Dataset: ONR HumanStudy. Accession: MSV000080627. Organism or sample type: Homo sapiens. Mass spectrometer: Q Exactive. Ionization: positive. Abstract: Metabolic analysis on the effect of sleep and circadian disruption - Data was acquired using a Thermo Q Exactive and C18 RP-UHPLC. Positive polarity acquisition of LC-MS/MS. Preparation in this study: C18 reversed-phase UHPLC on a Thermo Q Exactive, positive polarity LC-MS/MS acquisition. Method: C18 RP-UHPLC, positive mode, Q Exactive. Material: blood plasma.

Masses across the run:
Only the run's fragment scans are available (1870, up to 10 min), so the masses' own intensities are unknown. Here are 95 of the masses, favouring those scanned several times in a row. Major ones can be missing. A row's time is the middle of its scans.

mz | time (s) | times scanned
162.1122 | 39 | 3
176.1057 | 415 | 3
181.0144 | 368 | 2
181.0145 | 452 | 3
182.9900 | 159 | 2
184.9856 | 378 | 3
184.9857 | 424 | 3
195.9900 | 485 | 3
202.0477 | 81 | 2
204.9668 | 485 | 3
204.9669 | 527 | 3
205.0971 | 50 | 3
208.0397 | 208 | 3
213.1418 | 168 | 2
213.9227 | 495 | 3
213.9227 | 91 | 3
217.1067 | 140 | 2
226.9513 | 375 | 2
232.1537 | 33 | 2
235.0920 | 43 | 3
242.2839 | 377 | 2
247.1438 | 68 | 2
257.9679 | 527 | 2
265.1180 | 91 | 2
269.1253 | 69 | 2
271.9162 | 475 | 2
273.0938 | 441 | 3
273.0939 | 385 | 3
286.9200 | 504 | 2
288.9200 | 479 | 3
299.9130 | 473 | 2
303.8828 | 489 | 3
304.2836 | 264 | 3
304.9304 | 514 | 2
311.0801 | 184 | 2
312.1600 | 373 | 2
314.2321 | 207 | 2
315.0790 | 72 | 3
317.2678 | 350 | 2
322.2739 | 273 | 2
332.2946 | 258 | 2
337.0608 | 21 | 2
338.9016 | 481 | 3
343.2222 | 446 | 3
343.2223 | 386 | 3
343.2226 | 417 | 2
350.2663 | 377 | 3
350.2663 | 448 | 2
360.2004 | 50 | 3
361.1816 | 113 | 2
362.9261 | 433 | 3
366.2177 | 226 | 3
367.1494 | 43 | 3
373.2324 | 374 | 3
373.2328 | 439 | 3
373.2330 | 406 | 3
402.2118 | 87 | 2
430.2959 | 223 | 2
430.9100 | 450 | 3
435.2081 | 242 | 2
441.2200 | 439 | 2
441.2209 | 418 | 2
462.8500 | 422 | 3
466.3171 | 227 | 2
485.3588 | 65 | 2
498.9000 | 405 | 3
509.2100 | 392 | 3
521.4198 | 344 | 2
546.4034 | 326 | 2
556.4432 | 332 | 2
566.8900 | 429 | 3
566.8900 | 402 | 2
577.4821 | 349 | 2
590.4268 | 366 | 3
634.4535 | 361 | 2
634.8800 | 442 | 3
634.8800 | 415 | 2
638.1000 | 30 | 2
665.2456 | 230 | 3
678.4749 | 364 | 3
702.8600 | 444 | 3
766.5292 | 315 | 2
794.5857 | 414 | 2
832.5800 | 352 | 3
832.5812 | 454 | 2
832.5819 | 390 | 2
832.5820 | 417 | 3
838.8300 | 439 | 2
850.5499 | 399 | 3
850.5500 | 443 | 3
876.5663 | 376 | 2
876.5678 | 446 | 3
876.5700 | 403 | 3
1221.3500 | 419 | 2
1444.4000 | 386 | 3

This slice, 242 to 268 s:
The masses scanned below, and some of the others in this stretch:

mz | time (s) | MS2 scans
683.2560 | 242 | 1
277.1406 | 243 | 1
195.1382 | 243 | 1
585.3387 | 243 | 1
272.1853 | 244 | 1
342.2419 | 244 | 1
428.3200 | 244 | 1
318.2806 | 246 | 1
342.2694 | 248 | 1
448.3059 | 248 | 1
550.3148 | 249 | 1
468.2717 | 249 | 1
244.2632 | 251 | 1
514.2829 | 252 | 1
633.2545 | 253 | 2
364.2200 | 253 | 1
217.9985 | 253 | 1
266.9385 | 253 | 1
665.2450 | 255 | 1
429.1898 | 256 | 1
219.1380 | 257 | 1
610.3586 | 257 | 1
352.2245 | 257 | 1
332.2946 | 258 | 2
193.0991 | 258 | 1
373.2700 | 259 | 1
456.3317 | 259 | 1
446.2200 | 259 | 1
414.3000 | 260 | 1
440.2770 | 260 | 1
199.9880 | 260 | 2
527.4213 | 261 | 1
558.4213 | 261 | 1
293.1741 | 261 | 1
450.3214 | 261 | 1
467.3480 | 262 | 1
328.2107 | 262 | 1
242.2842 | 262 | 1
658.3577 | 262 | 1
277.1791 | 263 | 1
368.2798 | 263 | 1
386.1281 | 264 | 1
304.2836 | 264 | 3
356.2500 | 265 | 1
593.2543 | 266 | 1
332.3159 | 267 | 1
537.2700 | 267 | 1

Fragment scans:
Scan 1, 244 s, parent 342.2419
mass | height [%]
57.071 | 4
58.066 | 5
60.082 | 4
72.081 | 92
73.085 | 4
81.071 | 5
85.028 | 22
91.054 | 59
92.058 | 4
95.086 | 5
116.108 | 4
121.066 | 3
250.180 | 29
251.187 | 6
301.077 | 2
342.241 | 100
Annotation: Composition C22H32NO2+; not identified further.
Peaks: 58.066: C3H8N+; 60.082: C3H10N+; 72.081: C4H10N+; 81.071: C6H9+; 85.028: C4H5O2+; 91.054: C7H7+; 95.086: C7H11+; 250.180: C15H24NO2+ (loss of C7H8); 342.241: C22H32NO2+ precursor

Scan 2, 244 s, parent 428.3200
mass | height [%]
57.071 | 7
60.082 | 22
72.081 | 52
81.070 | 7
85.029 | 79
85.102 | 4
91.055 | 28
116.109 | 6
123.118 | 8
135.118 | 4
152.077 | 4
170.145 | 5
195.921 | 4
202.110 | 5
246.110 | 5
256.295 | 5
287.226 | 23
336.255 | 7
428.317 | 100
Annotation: Ranked ion formulas (unconfirmed): C24H46NO3S+ 0.24. Fragments with one fitting formula: 123.118 C9H15+, 91.055 C7H7+, 85.102 C6H13+, 85.029 C4H5O2+, 81.070 C6H9+, 72.081 C4H10N+, 60.082 C3H10N+, 57.071 C4H9+. Possible markers: 91.055 (benzyl or tropylium), 85.029 (the acylcarnitine marker).

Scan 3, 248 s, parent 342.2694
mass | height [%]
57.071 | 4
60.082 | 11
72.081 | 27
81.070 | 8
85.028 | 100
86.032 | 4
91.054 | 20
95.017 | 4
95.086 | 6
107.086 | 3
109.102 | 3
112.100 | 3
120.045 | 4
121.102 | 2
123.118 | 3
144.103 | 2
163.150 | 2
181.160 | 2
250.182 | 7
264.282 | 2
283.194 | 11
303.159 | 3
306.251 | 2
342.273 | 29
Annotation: Fragments with one fitting formula: 95.086 C7H11+, 91.054 C7H7+, 85.028 C4H5O2+, 81.070 C6H9+, 72.081 C4H10N+, 60.082 C3H10N+. Possible markers: 91.054 (benzyl or tropylium), 85.028 (the acylcarnitine marker).

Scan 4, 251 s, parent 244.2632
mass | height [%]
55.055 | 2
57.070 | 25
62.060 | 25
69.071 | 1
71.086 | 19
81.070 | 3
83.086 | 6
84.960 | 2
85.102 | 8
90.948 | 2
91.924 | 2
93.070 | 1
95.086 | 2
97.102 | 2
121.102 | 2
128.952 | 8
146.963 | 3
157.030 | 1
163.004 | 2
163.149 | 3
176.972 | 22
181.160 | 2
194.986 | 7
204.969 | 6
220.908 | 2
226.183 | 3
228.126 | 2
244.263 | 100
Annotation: Likely formula C15H33NO ([M+H]+, ion C15H34NO+).
Peaks: 55.055: C4H7+; 57.070: C4H9+; 62.060: C2H8NO+; 69.071: C5H9+; 71.086: C5H11+; 81.070: C6H9+; 83.086: C6H11+; 85.102: C6H13+; 95.086: C7H11+; 97.102: C7H13+; 244.263: C15H34NO+ precursor

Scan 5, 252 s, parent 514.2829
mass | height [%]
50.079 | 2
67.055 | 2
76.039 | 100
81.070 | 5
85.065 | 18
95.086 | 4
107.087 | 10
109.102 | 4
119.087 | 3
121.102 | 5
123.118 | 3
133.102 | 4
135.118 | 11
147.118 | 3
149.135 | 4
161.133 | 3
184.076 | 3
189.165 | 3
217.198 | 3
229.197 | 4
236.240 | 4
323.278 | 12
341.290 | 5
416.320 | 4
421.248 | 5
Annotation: C26H43NO7S, seen as [M+H]+; assigned to Sulfoglycolithocholic acid, CC(CCC(=O)NCC(=O)O)C1CCC2C3CCC4CC(OS(=O)(=O)O)CCC4(C)C3CCC12C.
Peaks: 76.039: C2H6NO2+; 81.070: C6H9+; 85.065: C5H9O+; 229.197: C14H29S+; 323.278: C21H39S+; 341.290: C21H41OS+
Structure candidates for C26H43NO7S [M+H]+, most likely first: Sulfoglycolithocholic acid, CC(CCC(=O)NCC(=O)O)C1CCC2C3CCC4CC(OS(=O)(=O)O)CCC4(C)C3CCC12C (0.92); none of these (0.08)

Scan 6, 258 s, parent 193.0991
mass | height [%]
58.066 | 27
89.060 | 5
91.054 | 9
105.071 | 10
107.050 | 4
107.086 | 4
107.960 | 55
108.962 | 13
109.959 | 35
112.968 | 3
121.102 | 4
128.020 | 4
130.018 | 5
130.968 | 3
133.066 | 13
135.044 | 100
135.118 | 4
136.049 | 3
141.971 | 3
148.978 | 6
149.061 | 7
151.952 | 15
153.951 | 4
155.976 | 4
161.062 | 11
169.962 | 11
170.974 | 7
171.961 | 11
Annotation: Fragments with one fitting formula: 105.071 C8H9+, 91.054 C7H7+, 58.066 C3H8N+.

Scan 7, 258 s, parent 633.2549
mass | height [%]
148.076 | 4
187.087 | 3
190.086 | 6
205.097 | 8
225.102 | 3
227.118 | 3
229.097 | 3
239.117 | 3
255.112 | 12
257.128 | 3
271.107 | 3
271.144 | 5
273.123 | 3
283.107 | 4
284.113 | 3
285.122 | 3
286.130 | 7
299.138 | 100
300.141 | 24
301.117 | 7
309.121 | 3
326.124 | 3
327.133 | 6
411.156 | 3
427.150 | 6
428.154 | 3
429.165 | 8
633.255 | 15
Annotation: Tentative composition C33H37N4O9+.
Peaks: 190.086: C11H12NO2+; 205.097: C11H13N2O2+; 255.112: C15H15N2O2+; 271.144: C16H19N2O2+; 286.130: C13H20NO6+; 299.138: C17H19N2O3+; 301.117: C16H17N2O4+; 327.133: C18H19N2O4+; 427.150: C22H23N2O7+; 429.165: C22H25N2O7+; 633.255: C33H37N4O9+ precursor

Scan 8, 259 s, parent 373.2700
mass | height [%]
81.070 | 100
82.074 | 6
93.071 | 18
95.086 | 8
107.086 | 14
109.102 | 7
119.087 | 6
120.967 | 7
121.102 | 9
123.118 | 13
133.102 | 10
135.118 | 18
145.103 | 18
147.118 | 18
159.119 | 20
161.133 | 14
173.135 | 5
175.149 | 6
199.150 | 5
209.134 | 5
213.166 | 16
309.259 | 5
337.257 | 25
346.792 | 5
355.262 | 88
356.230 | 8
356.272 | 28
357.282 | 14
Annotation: Ranked ion formulas (unconfirmed): C22H38NaO3+ 0.09. Fragments with one fitting formula: 161.133 C12H17+, 133.102 C10H13+, 123.118 C9H15+, 121.102 C9H13+, 109.102 C8H13+, 107.086 C8H11+, 95.086 C7H11+, 93.071 C7H9+, 81.070 C6H9+.

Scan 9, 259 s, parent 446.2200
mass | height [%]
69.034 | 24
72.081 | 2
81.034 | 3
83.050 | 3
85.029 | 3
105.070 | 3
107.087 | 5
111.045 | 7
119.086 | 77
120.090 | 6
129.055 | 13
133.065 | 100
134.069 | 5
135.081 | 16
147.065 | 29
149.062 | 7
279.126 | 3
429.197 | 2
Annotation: Fragments with one fitting formula: 119.086 C9H11+, 111.045 C6H7O2+, 107.087 C8H11+.

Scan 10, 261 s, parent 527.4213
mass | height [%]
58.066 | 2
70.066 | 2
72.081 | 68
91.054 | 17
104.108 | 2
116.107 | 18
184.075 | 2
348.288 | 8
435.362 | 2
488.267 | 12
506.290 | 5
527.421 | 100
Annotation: Ranked ion formulas (unconfirmed): C33H55N2O3+ 0.39. Fragments with one fitting formula: 91.054 C7H7+, 72.081 C4H10N+. Possible markers: 91.054 (benzyl or tropylium).

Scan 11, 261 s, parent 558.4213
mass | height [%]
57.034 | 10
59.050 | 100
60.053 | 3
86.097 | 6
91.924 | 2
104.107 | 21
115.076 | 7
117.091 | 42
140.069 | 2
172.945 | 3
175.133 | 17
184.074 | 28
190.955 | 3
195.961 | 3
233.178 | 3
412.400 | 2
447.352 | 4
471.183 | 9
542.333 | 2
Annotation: Composition C27H60NO10+; not identified further. Likely class: Organooxygen compounds.
Peaks: 57.034: C3H5O+; 59.050: C3H7O+; 115.076: C6H11O2+; 117.091: C6H13O2+; 175.133: C9H19O3+

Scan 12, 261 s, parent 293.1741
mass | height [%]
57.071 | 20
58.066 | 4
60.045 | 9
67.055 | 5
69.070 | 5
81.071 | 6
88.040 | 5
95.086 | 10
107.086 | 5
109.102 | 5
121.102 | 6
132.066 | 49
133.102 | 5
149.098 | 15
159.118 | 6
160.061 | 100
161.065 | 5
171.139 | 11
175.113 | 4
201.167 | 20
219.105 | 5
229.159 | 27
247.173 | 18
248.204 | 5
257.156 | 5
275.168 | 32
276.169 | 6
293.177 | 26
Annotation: Likely formula C17H24O4 ([M+H]+, ion C17H25O4+). Much of the strong signal is not assigned to this ion.

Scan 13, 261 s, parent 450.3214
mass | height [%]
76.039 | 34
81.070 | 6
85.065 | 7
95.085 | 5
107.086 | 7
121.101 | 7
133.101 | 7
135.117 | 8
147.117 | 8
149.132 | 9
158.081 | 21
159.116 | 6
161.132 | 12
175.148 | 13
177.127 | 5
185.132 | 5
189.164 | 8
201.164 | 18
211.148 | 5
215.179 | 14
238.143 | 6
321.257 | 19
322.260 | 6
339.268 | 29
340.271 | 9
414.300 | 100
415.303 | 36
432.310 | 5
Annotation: C26H43NO5, seen as [M+H]+. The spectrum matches Glycoursodeoxycholic acid, CC(CCC(=O)NCC(=O)O)C1CCC2C3C(O)CC4CC(O)CCC4(C)C3CCC12C (MSI level 2).
Peaks: 76.039: C2H6NO2+; 81.070: C6H9+; 85.065: C5H9O+; 95.085: C7H11+; 107.086: C8H11+; 121.101: C9H13+; 133.101: C10H13+; 135.117: C10H15+; 147.117: C11H15+; 149.132: C11H17+; 158.081: C7H12NO3+; 159.116: C12H15+; 161.132: C12H17+; 175.148: C13H19+; 177.127: C12H17O+; 185.132: C14H17+; 189.164: C14H21+; 201.164: C15H21+; 211.148: C16H19+; 215.179: C16H23+; 238.143: C13H20NO3+; 321.257: C24H33+; 339.268: C24H35O+; 414.300: C26H40NO3+ (loss of 2 H2O); 432.310: C26H42NO4+ (loss of H2O)

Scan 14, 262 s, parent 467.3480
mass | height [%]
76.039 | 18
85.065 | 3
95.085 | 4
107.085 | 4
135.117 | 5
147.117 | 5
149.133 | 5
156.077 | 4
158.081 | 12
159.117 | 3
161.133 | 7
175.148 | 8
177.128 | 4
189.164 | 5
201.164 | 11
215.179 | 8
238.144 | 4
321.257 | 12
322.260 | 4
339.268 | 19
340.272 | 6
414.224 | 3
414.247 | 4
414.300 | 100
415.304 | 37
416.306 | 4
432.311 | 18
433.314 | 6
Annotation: Elutes with scan 13, and together they fit one molecule, C26H43NO5, as [M+H]+ there and [M+NH4]+ here. Likely Glycoursodeoxycholic acid, CC(CCC(=O)NCC(=O)O)C1CCC2C3C(O)CC4CC(O)CCC4(C)C3CCC12C or a close isomer (C26H43NO5, [M+NH4]+).
Peaks: 76.039: C2H6NO2+; 107.085: C8H11+; 135.117: C10H15+; 147.117: C11H15+; 149.133: C11H17+; 158.081: C7H12NO3+; 161.133: C12H17+; 175.148: C13H19+; 177.128: C12H17O+; 189.164: C14H21+; 201.164: C15H21+; 215.179: C16H23+; 238.144: C13H20NO3+; 321.257: C24H33+; 339.268: C24H35O+; 414.300: C26H40NO3+ (loss of 2 H2O + NH3); 432.311: C26H42NO4+ (loss of H2O + NH3)

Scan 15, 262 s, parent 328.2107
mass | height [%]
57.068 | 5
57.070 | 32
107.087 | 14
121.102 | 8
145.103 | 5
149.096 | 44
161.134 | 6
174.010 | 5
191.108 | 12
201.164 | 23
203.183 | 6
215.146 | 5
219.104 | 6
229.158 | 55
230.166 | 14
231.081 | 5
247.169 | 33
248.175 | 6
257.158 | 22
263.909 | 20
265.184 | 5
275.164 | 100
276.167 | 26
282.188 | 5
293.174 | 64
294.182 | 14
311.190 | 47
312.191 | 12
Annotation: Likely formula C17H26O5 ([M+NH4]+, ion C17H30NO5+).
Peaks: 57.070: C4H9+; 121.102: C9H13+; 149.096: C10H13O+; 201.164: C15H21+; 229.158: C16H21O+; 230.166: C16H22O+•; 247.169: C16H23O2+; 275.164: C17H23O3+ (loss of 2 H2O + NH3); 293.174: C17H25O4+ (loss of H2O + NH3); 294.182: C17H26O4+•

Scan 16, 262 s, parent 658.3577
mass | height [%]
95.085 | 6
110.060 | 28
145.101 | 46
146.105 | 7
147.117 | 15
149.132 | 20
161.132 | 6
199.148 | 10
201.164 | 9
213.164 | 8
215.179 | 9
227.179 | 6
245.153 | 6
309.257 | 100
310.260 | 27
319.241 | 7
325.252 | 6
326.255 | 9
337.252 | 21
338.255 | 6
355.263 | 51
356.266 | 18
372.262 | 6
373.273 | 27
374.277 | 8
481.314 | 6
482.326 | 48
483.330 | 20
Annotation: Likely formula C36H51NO10 ([M+H]+, ion C36H52NO10+).
Peaks: 95.085: C7H11+; 110.060: C6H8NO+; 145.101: C11H13+; 147.117: C11H15+; 149.132: C11H17+; 161.132: C12H17+; 199.148: C15H19+; 201.164: C15H21+; 213.164: C16H21+; 215.179: C16H23+; 227.179: C17H23+; 245.153: C16H21O2+; 309.257: C23H33+; 319.241: C24H31+; 325.252: C23H33O+; 337.252: C24H33O+; 355.263: C24H35O2+; 373.273: C24H37O3+; 481.314: C27H45O7+; 482.326: C30H44NO4+
Structure candidates for C36H51NO10 [M+H]+, most likely first: CC(CCC(=O)Nc1ccc(OC2OC(C(=O)O)C(O)C(O)C2O)cc1)C1CCC2C3CCC4CC(O)CCC4(C)C3CC(=O)C12C (in silico) (0.17); none of these (0.83)

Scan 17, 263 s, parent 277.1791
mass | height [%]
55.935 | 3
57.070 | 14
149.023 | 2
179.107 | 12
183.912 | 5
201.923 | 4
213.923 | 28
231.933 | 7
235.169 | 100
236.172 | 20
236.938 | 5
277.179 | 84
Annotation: Tentative composition C17H25O3+. The call may need more than this one scan.
Peaks: 57.070: C4H9+; 179.107: C11H15O2+ (loss of C6H10O); 235.169: C15H23O2+ (loss of C2H2O); 277.179: C17H25O3+ precursor

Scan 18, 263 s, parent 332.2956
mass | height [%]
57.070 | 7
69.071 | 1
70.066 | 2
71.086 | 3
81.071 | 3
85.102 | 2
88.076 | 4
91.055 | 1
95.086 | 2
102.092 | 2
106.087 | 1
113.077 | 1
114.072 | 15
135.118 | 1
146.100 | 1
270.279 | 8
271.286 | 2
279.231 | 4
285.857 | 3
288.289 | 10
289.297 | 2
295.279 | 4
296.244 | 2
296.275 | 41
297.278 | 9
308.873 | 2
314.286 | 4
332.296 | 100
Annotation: Losses from the precursor: 2 H2O to 296.275. Fragments with one fitting formula: 102.092 C5H12NO+, 95.086 C7H11+, 88.076 C4H10NO+, 85.102 C6H13+, 81.071 C6H9+, 71.086 C5H11+, 70.066 C4H8N+, 57.070 C4H9+.

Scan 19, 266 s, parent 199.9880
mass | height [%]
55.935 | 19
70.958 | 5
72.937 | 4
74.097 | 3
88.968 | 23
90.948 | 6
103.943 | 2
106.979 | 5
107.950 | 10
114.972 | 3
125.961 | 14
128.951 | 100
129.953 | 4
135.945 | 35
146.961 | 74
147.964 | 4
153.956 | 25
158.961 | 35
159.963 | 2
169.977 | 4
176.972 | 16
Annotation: Reads as inorganic or metal-containing ion.

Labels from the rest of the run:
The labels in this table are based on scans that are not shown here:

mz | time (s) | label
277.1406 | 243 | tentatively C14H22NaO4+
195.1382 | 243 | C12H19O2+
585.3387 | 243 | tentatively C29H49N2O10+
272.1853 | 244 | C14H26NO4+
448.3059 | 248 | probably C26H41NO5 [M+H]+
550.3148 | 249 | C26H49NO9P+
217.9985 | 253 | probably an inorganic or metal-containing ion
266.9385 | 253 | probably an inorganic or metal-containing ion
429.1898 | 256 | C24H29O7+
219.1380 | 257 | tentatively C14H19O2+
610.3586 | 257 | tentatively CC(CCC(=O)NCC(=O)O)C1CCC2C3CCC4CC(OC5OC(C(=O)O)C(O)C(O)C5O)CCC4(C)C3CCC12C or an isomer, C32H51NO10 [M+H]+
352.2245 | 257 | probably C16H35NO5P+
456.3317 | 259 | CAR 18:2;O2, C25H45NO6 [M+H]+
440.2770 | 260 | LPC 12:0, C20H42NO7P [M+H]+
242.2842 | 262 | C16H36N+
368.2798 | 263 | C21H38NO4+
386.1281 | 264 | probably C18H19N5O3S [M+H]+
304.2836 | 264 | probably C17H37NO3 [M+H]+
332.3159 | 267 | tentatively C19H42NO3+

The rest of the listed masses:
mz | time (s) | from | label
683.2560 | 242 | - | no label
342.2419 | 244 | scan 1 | C22H32NO2+
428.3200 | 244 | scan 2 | no label
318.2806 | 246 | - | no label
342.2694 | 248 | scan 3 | no label
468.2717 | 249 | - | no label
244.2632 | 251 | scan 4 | probably C15H33NO [M+H]+
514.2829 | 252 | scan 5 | Sulfoglycolithocholic acid, C26H43NO7S [M+H]+
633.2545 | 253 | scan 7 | tentatively C33H37N4O9+
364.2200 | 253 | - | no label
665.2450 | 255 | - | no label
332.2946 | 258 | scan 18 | no label
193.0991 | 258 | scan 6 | no label
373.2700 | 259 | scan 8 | no label
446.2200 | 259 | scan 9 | no label
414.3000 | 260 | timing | probably [M+H-2H2O]+ of the molecule that gives 450.3214 (putatively Glycoursodeoxycholic acid)
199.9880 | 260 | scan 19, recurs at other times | probably an inorganic or metal-containing ion (perhaps background, or a peak's tail)
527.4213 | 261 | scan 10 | no label
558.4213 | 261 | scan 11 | C27H60NO10+
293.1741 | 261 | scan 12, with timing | probably [M+H-H2O]+ of the molecule that gives 328.2107 (C17H26O5)
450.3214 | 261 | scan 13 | putatively Glycoursodeoxycholic acid, C26H43NO5 [M+H]+
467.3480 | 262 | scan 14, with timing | probably [M+NH4]+ of the molecule that gives 450.3214 (putatively Glycoursodeoxycholic acid)
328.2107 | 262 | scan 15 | probably C17H26O5 [M+NH4]+
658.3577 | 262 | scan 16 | probably C36H51NO10 [M+H]+
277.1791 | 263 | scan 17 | tentatively C17H25O3+
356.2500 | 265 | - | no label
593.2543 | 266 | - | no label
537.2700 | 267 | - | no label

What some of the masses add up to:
- At 261 s, 3 masses probably come from one molecule, putatively Glycoursodeoxycholic acid (C26H43NO5): 450.3214 [M+H]+, 467.3480 [M+NH4]+ and 414.3000 [M+H-2H2O]+.
- At 262 s, 2 masses probably come from one molecule, C17H26O5: 328.2107 [M+NH4]+ and 293.1741 [M+H-H2O]+.